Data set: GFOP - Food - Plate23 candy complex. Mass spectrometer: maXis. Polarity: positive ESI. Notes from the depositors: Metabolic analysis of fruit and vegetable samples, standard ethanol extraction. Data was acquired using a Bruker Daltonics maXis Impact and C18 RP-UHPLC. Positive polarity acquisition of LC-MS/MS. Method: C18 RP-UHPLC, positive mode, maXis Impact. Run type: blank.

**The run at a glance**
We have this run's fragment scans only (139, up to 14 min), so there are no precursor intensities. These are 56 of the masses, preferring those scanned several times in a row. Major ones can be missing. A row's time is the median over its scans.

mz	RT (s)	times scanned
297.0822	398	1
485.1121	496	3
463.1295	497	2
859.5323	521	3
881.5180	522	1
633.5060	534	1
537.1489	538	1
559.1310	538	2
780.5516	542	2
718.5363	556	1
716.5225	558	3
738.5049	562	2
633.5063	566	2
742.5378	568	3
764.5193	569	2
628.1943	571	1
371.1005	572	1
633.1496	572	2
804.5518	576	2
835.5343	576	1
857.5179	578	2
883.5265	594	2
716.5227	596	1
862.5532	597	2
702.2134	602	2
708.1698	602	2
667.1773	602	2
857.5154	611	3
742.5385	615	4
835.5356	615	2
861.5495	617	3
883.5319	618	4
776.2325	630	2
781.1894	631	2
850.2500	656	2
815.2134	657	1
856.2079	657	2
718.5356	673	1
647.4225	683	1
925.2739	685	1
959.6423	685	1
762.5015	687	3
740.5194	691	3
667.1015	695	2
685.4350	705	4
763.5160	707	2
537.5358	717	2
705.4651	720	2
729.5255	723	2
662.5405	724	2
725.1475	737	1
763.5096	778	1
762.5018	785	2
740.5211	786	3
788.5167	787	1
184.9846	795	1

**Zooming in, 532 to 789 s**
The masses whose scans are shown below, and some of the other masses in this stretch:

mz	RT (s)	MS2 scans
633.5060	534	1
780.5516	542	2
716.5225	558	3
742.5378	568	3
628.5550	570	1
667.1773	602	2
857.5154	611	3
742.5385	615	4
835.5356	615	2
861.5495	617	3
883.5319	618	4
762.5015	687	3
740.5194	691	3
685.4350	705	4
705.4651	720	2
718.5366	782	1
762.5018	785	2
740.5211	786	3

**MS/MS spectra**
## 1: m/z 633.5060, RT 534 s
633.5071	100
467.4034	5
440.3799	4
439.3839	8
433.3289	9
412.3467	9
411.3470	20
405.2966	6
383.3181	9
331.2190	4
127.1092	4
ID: Tentative composition C37H70NaO6+.
Peaks:
  405.2966 C23H42NaO4+
  411.3470 C25H47O4+
  433.3289 C25H46NaO4+
  467.4034 C27H56NaO4+
  633.5071 C37H70NaO6+ precursor

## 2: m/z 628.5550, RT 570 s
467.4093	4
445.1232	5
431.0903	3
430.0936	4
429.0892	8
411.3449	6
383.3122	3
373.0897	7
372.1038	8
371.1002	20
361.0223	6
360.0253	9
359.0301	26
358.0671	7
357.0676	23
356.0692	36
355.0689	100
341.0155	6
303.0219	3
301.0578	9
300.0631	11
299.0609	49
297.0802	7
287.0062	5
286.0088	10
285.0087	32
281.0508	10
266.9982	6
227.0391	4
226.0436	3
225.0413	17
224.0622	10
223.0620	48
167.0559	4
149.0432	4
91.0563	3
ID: Reads as siloxane background ion.

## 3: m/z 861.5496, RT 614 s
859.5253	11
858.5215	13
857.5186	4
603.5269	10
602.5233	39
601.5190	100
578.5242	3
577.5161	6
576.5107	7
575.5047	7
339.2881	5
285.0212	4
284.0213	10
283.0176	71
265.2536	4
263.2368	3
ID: Likely formula C45H81O13P ([M+H]+, ion C45H82O13P+).
Peaks:
  339.2881 C21H39O3+
  575.5047 C37H67O4+
  577.5161 C37H69O4+
  601.5190 C39H69O4+

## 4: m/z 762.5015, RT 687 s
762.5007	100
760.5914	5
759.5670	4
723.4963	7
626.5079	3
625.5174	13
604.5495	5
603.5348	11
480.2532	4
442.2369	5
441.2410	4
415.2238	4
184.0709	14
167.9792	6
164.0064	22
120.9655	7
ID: Tentative composition C41H74NNaO8P+. This scan alone may not settle the call.
Peaks:
  441.2410 C23H38O6P+
  603.5348 C39H71O4+
  626.5079 C38H69NNaO4+
  723.4963 C41H72O8P+ (loss of H2NNa)
  762.5007 C41H74NNaO8P+ precursor

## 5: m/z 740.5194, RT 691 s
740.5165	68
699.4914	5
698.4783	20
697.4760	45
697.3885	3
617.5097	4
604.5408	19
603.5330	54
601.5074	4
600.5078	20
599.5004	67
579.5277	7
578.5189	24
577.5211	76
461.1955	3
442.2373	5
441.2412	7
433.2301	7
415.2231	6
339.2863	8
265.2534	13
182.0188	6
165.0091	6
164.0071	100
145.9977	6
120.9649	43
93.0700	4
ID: Tentative composition C41H75NO8P+. Another ion of the same compound would help confirm this.
Peaks:
  339.2863 C21H39O3+
  415.2231 C21H36O6P+
  441.2412 C23H38O6P+
  577.5211 C40H67NO+•
  599.5004 C39H67O4+
  600.5078 C35H71NO4P+
  603.5330 C39H71O4+
  697.4760 C39H70O8P+ (loss of C2H5N)
  699.4914 C39H72O8P+ (loss of C2H3N)
  740.5165 C41H75NO8P+ precursor

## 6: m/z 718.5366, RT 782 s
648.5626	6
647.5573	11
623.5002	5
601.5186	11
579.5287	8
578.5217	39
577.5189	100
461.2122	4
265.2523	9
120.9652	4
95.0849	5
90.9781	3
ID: Fragments are those of a phosphatidylethanolamine. Mass fits PE 34:1, C39H76NO8P, as [M+H]+.
Peaks:
  95.0849 C7H11+
  265.2523 C18H33O+
  577.5189 C37H69O4+
  623.5002 C34H72O7P+ (loss of C5H5NO)

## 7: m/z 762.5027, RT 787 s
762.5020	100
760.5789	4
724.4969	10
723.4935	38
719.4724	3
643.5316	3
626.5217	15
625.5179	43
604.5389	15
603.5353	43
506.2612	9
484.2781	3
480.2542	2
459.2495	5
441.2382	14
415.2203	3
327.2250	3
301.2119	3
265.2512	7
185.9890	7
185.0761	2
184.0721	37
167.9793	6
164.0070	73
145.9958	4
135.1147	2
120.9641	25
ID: Comes out with scan 6, and together they fit one molecule, C39H76NO8P, as [M+H]+ there and [M+2Na-H]+ here. Going by this scan only: Composition C41H74NNaO8P+; not identified further. This scan alone may not settle the call.
Peaks:
  164.0070 C2H8NNaO4P+
  265.2512 C18H33O+
  301.2119 C18H30NaO2+
  459.2495 C23H40O7P+
  506.2612 C25H42NNaO6P+
  603.5353 C39H71O4+
  762.5020 C41H74NNaO8P+ precursor

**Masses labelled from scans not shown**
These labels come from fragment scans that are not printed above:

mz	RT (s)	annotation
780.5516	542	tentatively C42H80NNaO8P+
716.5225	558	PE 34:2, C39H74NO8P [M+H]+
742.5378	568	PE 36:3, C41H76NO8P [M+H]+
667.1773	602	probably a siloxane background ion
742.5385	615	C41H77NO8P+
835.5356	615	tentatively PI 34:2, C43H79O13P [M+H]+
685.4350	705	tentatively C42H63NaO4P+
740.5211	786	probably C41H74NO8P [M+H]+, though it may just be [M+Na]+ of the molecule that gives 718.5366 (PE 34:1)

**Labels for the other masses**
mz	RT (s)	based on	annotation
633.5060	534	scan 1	tentatively C37H70NaO6+
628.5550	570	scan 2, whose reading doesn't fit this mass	no label
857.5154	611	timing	probably [M+Na]+ of the molecule that gives 835.5356 (tentatively PI 34:2)
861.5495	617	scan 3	probably C45H81O13P [M+H]+
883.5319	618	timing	probably [M+Na]+ of the molecule that gives 861.5495 (C45H81O13P)
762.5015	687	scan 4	tentatively C41H74NNaO8P+
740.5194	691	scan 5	tentatively C41H75NO8P+
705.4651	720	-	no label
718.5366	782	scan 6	PE 34:1, C39H76NO8P [M+H]+
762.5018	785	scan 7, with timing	probably C41H74NNaO8P+, though it may just be [M+2Na-H]+ of the molecule that gives 718.5366 (PE 34:1)

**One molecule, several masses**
- At 615 s, 2 masses probably come from one molecule, tentatively PI 34:2 (C43H79O13P): 835.5356 [M+H]+ and 857.5154 [M+Na]+.
- At 617 s, 2 masses probably come from one molecule, C45H81O13P: 861.5495 [M+H]+ and 883.5319 [M+Na]+.